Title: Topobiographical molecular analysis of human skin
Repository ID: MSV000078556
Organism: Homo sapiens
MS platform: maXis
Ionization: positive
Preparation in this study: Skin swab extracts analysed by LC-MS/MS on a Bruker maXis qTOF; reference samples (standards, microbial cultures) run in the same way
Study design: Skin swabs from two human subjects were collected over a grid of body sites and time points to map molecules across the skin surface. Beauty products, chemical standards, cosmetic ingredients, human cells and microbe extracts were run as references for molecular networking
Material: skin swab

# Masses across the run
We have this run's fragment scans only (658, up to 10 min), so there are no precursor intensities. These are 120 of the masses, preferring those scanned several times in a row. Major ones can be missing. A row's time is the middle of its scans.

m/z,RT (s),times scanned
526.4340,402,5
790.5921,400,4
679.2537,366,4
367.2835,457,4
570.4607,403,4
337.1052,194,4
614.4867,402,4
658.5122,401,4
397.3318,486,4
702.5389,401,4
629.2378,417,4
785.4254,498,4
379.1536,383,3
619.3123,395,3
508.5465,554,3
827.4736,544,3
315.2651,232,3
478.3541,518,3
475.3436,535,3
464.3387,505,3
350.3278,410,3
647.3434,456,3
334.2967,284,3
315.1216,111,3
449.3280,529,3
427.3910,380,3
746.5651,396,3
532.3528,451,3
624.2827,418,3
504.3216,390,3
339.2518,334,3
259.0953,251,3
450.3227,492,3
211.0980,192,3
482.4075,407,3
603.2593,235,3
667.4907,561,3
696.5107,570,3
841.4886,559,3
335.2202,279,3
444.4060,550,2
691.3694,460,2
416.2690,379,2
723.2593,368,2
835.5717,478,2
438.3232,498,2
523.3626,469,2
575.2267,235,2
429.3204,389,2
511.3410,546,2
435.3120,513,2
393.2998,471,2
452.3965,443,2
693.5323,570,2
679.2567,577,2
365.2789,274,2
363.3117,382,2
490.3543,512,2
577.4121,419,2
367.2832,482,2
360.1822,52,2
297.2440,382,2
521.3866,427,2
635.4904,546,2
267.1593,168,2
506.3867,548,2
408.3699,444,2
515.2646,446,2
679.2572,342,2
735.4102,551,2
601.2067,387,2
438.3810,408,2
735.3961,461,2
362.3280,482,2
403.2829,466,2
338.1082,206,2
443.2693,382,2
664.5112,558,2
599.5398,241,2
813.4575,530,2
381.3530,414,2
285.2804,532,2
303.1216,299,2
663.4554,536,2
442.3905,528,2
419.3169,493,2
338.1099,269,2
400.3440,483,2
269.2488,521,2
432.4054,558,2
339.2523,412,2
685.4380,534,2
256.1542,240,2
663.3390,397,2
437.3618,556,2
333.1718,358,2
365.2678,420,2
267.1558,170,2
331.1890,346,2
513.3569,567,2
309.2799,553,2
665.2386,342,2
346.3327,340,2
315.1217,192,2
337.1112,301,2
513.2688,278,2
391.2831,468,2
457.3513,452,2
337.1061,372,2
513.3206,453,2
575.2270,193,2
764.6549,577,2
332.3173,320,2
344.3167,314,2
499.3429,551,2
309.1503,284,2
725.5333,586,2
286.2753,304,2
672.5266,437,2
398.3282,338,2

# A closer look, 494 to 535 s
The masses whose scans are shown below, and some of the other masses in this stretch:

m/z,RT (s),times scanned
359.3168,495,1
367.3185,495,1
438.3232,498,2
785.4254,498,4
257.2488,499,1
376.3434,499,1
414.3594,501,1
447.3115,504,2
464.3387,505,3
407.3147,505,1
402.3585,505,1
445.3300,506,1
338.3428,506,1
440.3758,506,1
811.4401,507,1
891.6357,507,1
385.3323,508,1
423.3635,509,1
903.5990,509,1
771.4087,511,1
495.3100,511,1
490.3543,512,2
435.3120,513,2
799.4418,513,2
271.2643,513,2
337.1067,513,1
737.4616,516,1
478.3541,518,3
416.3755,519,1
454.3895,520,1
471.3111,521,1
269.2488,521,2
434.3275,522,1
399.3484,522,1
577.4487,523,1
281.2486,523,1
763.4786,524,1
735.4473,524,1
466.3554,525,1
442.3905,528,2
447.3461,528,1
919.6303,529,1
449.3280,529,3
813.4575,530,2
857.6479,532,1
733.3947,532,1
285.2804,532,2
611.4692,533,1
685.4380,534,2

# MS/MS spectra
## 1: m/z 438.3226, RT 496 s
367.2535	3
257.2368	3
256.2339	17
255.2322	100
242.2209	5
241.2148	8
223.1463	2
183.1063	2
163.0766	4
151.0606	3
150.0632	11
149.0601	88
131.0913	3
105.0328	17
Ion C25H44NO5+, likely [M+NH4]+ of C25H40O5; structure open.
Peak formulas, by exact mass:
- 255.2322: C16H31O2+
- 241.2148: C15H29O2+
- 149.0601: C9H9O2+
- 105.0328: C7H5O+
Possible structures for C25H40O5 [M+NH4]+ (probability):
- CCCCCCCCCCCCCC(=O)OCCOCCOC(=O)c1ccccc1 (in silico): 21%
- none of these: 79%

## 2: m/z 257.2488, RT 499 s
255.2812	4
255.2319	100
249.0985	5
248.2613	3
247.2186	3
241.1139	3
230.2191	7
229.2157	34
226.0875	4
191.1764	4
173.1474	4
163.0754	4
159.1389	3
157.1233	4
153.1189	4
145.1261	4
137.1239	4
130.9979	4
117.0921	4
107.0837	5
Composition C16H33O2+; not identified further. This scan alone may not settle the call.

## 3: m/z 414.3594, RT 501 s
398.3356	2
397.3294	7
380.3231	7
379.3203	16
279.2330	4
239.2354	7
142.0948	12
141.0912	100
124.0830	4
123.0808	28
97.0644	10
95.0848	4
Ion C24H48NO4+, likely [M+NH4]+ of C24H44O4; structure open.
Peak formulas, by exact mass:
- 397.3294: C24H45O4+
- 379.3203: C24H43O3+
- 239.2354: C16H31O+
- 141.0912: C8H13O2+
- 123.0808: C8H11O+
- 97.0644: C6H9O+

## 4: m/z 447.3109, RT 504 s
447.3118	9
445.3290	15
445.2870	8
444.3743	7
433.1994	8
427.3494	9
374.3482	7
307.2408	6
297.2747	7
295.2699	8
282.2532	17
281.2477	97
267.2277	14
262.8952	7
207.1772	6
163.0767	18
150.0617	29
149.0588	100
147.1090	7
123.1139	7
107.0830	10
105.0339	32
Ion C27H43O5+, likely [M+H]+ of C27H42O5; structure open. Class: Benzene and substituted derivatives.
Peak formulas, by exact mass:
- 447.3118: C27H43O5+ precursor
- 297.2747: C19H37O2+
- 281.2477: C18H33O2+
- 267.2277: C17H31O2+
- 149.0588: C9H9O2+
- 105.0339: C7H5O+
Possible structures for C27H42O5 [M+H]+ (probability):
- CCCCCCC=CCCCCCCCC(=O)OCCOCCOC(=O)c1ccccc1 (in silico): 12%
- none of these: 88%

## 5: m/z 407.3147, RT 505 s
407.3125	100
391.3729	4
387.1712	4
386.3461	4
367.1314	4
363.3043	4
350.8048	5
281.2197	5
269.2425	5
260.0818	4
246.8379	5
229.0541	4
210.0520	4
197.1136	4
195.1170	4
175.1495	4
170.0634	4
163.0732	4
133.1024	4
Best ion formula, uncertain: C23H44NaO4+. This ion alone may not settle the call.

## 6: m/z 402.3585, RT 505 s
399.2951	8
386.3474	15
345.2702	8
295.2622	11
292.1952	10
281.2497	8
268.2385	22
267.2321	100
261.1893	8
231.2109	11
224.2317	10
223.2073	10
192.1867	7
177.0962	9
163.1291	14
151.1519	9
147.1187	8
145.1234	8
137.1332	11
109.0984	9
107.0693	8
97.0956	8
Best ion formula, uncertain: C23H48NO4+. This scan alone may not settle the call. Some main peaks are unassigned, so the spectrum may be mixed.

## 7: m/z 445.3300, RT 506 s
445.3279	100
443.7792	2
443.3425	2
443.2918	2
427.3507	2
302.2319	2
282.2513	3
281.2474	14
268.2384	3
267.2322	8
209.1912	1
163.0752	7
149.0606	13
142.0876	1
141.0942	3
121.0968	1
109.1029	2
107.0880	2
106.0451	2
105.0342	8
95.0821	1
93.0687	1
Best ion formula, uncertain: C26H46NaO4+. This ion alone may not settle the call.
Peak formulas, by exact mass:
- 445.3279: C26H46NaO4+ precursor
- 281.2474: C18H33O2+
- 267.2322: C17H31O2+
- 209.1912: C14H25O+
- 163.0752: C10H11O2+
- 149.0606: C9H9O2+
- 105.0342: C7H5O+

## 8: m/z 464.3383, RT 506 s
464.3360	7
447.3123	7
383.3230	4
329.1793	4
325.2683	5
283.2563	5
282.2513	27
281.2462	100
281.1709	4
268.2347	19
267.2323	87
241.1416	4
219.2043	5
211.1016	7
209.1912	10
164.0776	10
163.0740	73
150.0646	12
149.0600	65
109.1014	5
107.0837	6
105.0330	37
Appears at about the same time as scan 4, and the two masses fit one molecule, C27H42O5, as [M+H]+ there and [M+NH4]+ here. So this ion is probably C27H46NO5+.
Peak formulas, by exact mass:
- 464.3360: C27H46NO5+ precursor
- 447.3123: C27H43O5+
- 325.2683: C20H37O3+
- 281.2462: C18H33O2+
- 281.1709: C16H25O4+
- 267.2323: C17H31O2+
- 209.1912: C14H25O+
- 163.0740: C10H11O2+
- 149.0600: C9H9O2+
- 109.1014: C8H13+
- 107.0837: C8H11+
- 105.0330: C7H5O+

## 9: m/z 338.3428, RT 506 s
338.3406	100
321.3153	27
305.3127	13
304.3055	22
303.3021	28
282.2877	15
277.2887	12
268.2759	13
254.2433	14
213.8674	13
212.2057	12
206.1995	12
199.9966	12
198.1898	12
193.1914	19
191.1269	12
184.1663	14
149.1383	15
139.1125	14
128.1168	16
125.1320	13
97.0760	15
Best ion formula, uncertain: C22H44NO+.

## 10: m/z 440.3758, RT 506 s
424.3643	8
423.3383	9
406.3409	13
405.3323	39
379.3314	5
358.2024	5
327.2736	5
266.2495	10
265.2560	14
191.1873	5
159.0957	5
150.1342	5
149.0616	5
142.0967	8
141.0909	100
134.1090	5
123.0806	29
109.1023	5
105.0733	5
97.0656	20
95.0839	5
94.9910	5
Best ion formula, uncertain: C26H50NO4+. This scan alone may not settle the call.
Peak formulas, by exact mass:
- 405.3323: C26H45O3+
- 266.2495: C17H32NO+
- 141.0909: C8H13O2+
- 123.0806: C8H11O+
- 109.1023: C8H13+
- 97.0656: C6H9O+
- 95.0839: C7H11+

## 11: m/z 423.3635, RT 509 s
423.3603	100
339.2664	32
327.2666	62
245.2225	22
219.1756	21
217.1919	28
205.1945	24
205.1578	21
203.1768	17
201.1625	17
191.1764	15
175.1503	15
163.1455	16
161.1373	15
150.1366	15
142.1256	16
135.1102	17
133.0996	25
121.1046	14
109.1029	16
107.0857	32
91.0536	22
Ion C30H47O+, likely [M+H]+ of C30H46O; structure open. This scan alone may not settle the call.
Peak formulas, by exact mass:
- 423.3603: C30H47O+ precursor
- 339.2664: C24H35O+
- 327.2666: C23H35O+
- 245.2225: C18H29+
- 219.1756: C15H23O+
- 217.1919: C16H25+
- 205.1945: C15H25+
- 205.1578: C14H21O+
- 203.1768: C15H23+
- 201.1625: C15H21+
- 191.1764: C14H23+
- 163.1455: C12H19+
- 133.0996: C10H13+
- 107.0857: C8H11+
- 91.0536: C7H7+

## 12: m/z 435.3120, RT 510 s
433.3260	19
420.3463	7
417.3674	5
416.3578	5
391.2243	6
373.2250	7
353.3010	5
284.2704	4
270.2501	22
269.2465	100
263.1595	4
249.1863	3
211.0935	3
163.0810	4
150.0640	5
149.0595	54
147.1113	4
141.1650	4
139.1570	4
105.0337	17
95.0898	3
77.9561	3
Ion C26H43O5+, likely [M+H]+ of C26H42O5; structure open. Class: Benzene and substituted derivatives.
Peak formulas, by exact mass:
- 353.3010: C22H41O3+
- 269.2465: C17H33O2+
- 149.0595: C9H9O2+
- 105.0337: C7H5O+
Possible structures for C26H42O5 [M+H]+ (probability):
- CCCCCCCCCCCCCCC(=O)OCCOCCOC(=O)c1ccccc1 (in silico): 16%
- none of these: 84%

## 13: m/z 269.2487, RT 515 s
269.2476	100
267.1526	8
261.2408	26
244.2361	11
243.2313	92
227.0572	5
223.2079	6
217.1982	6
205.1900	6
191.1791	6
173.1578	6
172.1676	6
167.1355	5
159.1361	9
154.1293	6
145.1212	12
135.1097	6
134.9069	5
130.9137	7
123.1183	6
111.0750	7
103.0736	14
Ion C17H33O2+, likely [M+H]+ of C17H32O2; structure open. This scan alone may not settle the call.
Peak formulas, by exact mass:
- 269.2476: C17H33O2+ precursor
- 243.2313: C15H31O2+
- 191.1791: C14H23+
- 159.1361: C9H19O2+
- 145.1212: C8H17O2+
- 103.0736: C5H11O2+
Possible structures for C17H32O2 [M+H]+ (probability):
- tetradecyl prop-2-enoate, C=CC(=O)OCCCCCCCCCCCCCC: 15%
- none of these: 85%

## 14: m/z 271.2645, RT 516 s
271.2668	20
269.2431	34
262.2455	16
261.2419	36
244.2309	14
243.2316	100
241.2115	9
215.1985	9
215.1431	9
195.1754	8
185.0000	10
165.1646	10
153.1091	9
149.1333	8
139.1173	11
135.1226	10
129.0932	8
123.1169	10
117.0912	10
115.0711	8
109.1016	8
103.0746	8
Ion C17H35O2+, likely [M+H]+ of C17H34O2; structure open. Some main peaks are unassigned, so the spectrum may be mixed.

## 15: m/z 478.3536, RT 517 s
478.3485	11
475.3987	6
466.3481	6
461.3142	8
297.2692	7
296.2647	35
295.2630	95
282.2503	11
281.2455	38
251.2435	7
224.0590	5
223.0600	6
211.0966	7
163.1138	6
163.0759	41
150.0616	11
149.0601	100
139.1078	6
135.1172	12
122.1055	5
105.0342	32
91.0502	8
Best ion formula, uncertain: C28H48NO5+.
Peak formulas, by exact mass:
- 478.3485: C28H48NO5+ precursor
- 295.2630: C19H35O2+
- 281.2455: C18H33O2+
- 223.0600: C11H11O5+
- 211.0966: C11H15O4+
- 163.0759: C10H11O2+
- 149.0601: C9H9O2+
- 135.1172: C10H15+
- 105.0342: C7H5O+

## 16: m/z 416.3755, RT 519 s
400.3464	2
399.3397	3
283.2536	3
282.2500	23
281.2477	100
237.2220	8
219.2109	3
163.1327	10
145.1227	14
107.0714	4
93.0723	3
Ion C24H50NO4+, likely [M+NH4]+ of C24H46O4; structure open. Some main peaks are unassigned, so the spectrum may be mixed.

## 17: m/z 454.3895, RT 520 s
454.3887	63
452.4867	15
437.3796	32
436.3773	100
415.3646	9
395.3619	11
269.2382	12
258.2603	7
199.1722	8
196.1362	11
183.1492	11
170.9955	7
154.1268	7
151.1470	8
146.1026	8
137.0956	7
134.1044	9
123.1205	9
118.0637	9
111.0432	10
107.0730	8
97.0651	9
Best ion formula, uncertain: C27H52NO4+.
Peak formulas, by exact mass:
- 454.3887: C27H52NO4+ precursor
- 436.3773: C27H50NO3+
- 151.1470: C11H19+
- 137.0956: C9H13O+
- 118.0637: C8H8N+
- 111.0432: C6H7O2+
- 97.0651: C6H9O+

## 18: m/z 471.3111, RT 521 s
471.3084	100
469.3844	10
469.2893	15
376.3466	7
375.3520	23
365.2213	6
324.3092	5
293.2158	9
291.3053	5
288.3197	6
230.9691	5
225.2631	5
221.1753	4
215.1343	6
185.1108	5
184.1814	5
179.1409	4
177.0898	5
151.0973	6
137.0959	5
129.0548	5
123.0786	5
Best ion formula, uncertain: C27H44NaO5+. This ion alone may not settle the call.

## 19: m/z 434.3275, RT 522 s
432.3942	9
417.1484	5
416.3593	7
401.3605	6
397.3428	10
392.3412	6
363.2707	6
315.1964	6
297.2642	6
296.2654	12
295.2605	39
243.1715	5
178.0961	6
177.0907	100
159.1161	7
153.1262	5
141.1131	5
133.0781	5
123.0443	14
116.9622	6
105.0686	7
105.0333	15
Best ion formula, uncertain: C26H44NO4+.
Peak formulas, by exact mass:
- 295.2605: C19H35O2+
- 243.1715: C17H23O+
- 177.0907: C11H13O2+
- 159.1161: C12H15+
- 153.1262: C10H17O+
- 123.0443: C7H7O2+
- 105.0686: C8H9+
- 105.0333: C7H5O+

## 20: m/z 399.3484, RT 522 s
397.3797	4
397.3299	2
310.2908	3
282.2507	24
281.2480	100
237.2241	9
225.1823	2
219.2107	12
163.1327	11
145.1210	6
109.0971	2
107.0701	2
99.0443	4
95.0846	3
Appears at about the same time as scan 16, and together they fit one molecule, C24H46O4, as [M+NH4]+ there and [M+H]+ here. That would make the ion C24H47O4+.
Peak formulas, by exact mass:
- 281.2480: C18H33O2+
- 219.2107: C16H27+
- 163.1327: C8H19O3+
- 145.1210: C8H17O2+
Possible structures for C24H46O4 [M+H]+ (probability):
- CCCCCCC=CCCCCCCCC(=O)OCCOCCOCCCC (in silico): 21%
- none of these: 79%

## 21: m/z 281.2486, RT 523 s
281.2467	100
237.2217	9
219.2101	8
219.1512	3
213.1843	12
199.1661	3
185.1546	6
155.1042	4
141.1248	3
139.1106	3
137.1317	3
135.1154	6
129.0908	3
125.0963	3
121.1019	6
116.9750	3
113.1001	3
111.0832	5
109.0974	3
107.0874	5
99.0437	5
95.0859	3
Best ion formula, uncertain: C18H33O2+.
Peak formulas, by exact mass:
- 281.2467: C18H33O2+ precursor
- 237.2217: C16H29O+
- 219.2101: C16H27+
- 213.1843: C13H25O2+
- 199.1661: C12H23O2+
- 185.1546: C11H21O2+
- 155.1042: C9H15O2+
- 141.1248: C9H17O+
- 139.1106: C9H15O+
- 137.1317: C10H17+
- 135.1154: C10H15+
- 129.0908: C7H13O2+
- 125.0963: C8H13O+
- 121.1019: C9H13+
- 99.0437: C5H7O2+
- 95.0859: C7H11+

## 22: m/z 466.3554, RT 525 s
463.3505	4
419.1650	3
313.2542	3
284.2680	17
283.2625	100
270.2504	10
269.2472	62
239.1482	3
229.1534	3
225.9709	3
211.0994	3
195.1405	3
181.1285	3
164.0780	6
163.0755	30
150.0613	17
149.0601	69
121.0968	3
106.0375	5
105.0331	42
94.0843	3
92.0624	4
[M+NH4]+ of C27H44O5; probably 2-(2-hexadecanoyloxyethoxy)ethyl benzoate, CCCCCCCCCCCCCCCC(=O)OCCOCCOC(=O)c1ccccc1 or a near isomer.
Peak formulas, by exact mass:
- 283.2625: C18H35O2+
- 269.2472: C17H33O2+
- 163.0755: C10H11O2+
- 149.0601: C9H9O2+
- 105.0331: C7H5O+

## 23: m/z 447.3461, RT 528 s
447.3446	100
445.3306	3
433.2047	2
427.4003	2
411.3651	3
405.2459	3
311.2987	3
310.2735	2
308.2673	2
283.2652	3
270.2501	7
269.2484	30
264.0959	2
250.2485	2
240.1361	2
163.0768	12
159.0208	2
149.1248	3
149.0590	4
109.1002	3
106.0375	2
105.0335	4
Ion C26H48NaO4+, likely [M+Na]+ of C26H48O4; structure open. Class: Fatty Acyls. This ion alone may not settle the call.
Peak formulas, by exact mass:
- 447.3446: C26H48NaO4+ precursor
- 269.2484: C17H33O2+
- 149.0590: C9H9O2+
- 109.1002: C8H13+
- 105.0335: C7H5O+

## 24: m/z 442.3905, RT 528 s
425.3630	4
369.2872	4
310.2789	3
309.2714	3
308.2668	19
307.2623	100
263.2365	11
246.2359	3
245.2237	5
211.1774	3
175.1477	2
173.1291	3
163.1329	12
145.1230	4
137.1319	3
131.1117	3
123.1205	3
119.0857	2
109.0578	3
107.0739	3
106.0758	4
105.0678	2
Elutes with scan 23, and together they fit one molecule, C26H48O4, as [M+Na]+ there and [M+NH4]+ here. So this ion is probably C26H52NO4+.

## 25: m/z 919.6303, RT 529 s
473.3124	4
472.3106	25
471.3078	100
Appears at about the same time as scan 22, and the two masses fit one molecule, C27H44O5, as [M+NH4]+ there and [2M+Na]+ here. That would make the ion C54H88NaO10+.

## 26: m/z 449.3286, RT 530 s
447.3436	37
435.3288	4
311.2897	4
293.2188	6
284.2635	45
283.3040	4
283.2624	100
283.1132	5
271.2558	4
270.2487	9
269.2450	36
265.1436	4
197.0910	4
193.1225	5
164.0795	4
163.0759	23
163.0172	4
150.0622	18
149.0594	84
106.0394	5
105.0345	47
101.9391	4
Appears at about the same time as scan 22, and the two masses fit one molecule, C27H44O5, as [M+NH4]+ there and [M+H]+ here. [M+H]+ of C27H44O5; probably 2-(2-hexadecanoyloxyethoxy)ethyl benzoate, CCCCCCCCCCCCCCCC(=O)OCCOCCOC(=O)c1ccccc1 or a near isomer. Class: Benzene and substituted derivatives.
Peak formulas, by exact mass:
- 311.2897: C20H39O2+
- 283.2624: C18H35O2+
- 269.2450: C17H33O2+
- 265.1436: C15H21O4+
- 193.1225: C12H17O2+
- 163.0759: C10H11O2+
- 149.0594: C9H9O2+
- 105.0345: C7H5O+

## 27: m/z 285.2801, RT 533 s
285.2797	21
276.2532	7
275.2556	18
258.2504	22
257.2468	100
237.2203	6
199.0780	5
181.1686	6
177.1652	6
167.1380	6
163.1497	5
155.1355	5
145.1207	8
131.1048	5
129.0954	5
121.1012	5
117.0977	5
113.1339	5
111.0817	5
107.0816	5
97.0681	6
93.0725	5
Tentatively ethyl hexadecanoate, CCCCCCCCCCCCCCCC(=O)OCC or a related isomer (C18H36O2, [M+H]+). Class: Fatty Acyls.
Peak formulas, by exact mass:
- 285.2797: C18H37O2+ precursor
- 257.2468: C16H33O2+
- 237.2203: C16H29O+
- 145.1207: C8H17O2+
- 131.1048: C7H15O2+
- 121.1012: C9H13+
- 111.0817: C7H11O+

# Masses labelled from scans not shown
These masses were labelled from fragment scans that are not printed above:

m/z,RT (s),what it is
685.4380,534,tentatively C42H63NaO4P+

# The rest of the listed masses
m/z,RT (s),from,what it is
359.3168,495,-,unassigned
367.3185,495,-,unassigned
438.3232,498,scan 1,probably C25H40O5 [M+NH4]+
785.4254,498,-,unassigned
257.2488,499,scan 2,probably C16H33O2+
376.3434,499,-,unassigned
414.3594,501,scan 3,probably C24H44O4 [M+NH4]+
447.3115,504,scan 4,probably C27H42O5 [M+H]+
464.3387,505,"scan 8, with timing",probably [M+NH4]+ of the molecule that gives 447.3115 (C27H42O5)
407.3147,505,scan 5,tentatively C23H44NaO4+
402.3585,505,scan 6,tentatively C23H48NO4+ (the spectrum may be mixed)
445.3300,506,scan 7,tentatively C26H46NaO4+
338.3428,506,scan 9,tentatively C22H44NO+
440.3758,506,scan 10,tentatively C26H50NO4+
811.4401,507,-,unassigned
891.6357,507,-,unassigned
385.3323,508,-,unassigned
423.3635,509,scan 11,probably C30H46O [M+H]+
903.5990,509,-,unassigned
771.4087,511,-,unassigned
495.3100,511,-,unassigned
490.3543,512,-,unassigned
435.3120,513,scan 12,probably C26H42O5 [M+H]+
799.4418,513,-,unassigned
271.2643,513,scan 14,probably C17H34O2 [M+H]+ (the spectrum may be mixed)
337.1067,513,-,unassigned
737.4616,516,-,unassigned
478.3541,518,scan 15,tentatively C28H48NO5+
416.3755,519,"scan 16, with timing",probably [M+NH4]+ of the molecule that gives 399.3484 (C24H46O4)
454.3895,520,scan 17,tentatively C27H52NO4+
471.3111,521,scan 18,tentatively C27H44NaO5+
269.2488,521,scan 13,probably C17H32O2 [M+H]+
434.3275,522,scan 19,tentatively C26H44NO4+
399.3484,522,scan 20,probably C24H46O4 [M+H]+
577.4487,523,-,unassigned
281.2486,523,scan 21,tentatively C18H33O2+
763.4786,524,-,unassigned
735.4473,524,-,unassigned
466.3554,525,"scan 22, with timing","probably [M+NH4]+ of the molecule that gives 449.3280 (likely 2-(2-hexadecanoyloxyethoxy)ethyl benzoate or an isomer), usually a lab contaminant"
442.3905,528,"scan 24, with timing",probably [M+NH4]+ of the molecule that gives 447.3461 (C26H48O4)
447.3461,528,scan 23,probably C26H48O4 [M+Na]+
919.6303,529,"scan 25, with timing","probably [2M+Na]+ of the molecule that gives 449.3280 (likely 2-(2-hexadecanoyloxyethoxy)ethyl benzoate or an isomer), usually a lab contaminant"
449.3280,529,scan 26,"likely 2-(2-hexadecanoyloxyethoxy)ethyl benzoate or an isomer, C27H44O5 [M+H]+, usually a lab contaminant"
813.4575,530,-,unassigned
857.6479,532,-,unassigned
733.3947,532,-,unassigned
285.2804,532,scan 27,"tentatively ethyl hexadecanoate or an isomer, C18H36O2 [M+H]+"
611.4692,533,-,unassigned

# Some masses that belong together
- At 504 s, 2 masses probably come from one molecule, C27H42O5: 447.3115 [M+H]+ and 464.3387 [M+NH4]+.
- At 522 s, 2 masses probably come from one molecule, C24H46O4: 399.3484 [M+H]+ and 416.3755 [M+NH4]+.
- At 528 s, 2 masses probably come from one molecule, C26H48O4: 447.3461 [M+Na]+ and 442.3905 [M+NH4]+.
- At 529 s, 3 masses probably come from one molecule, likely 2-(2-hexadecanoyloxyethoxy)ethyl benzoate or an isomer (C27H44O5), usually a lab contaminant: 449.3280 [M+H]+, 466.3554 [M+NH4]+ and 919.6303 [2M+Na]+.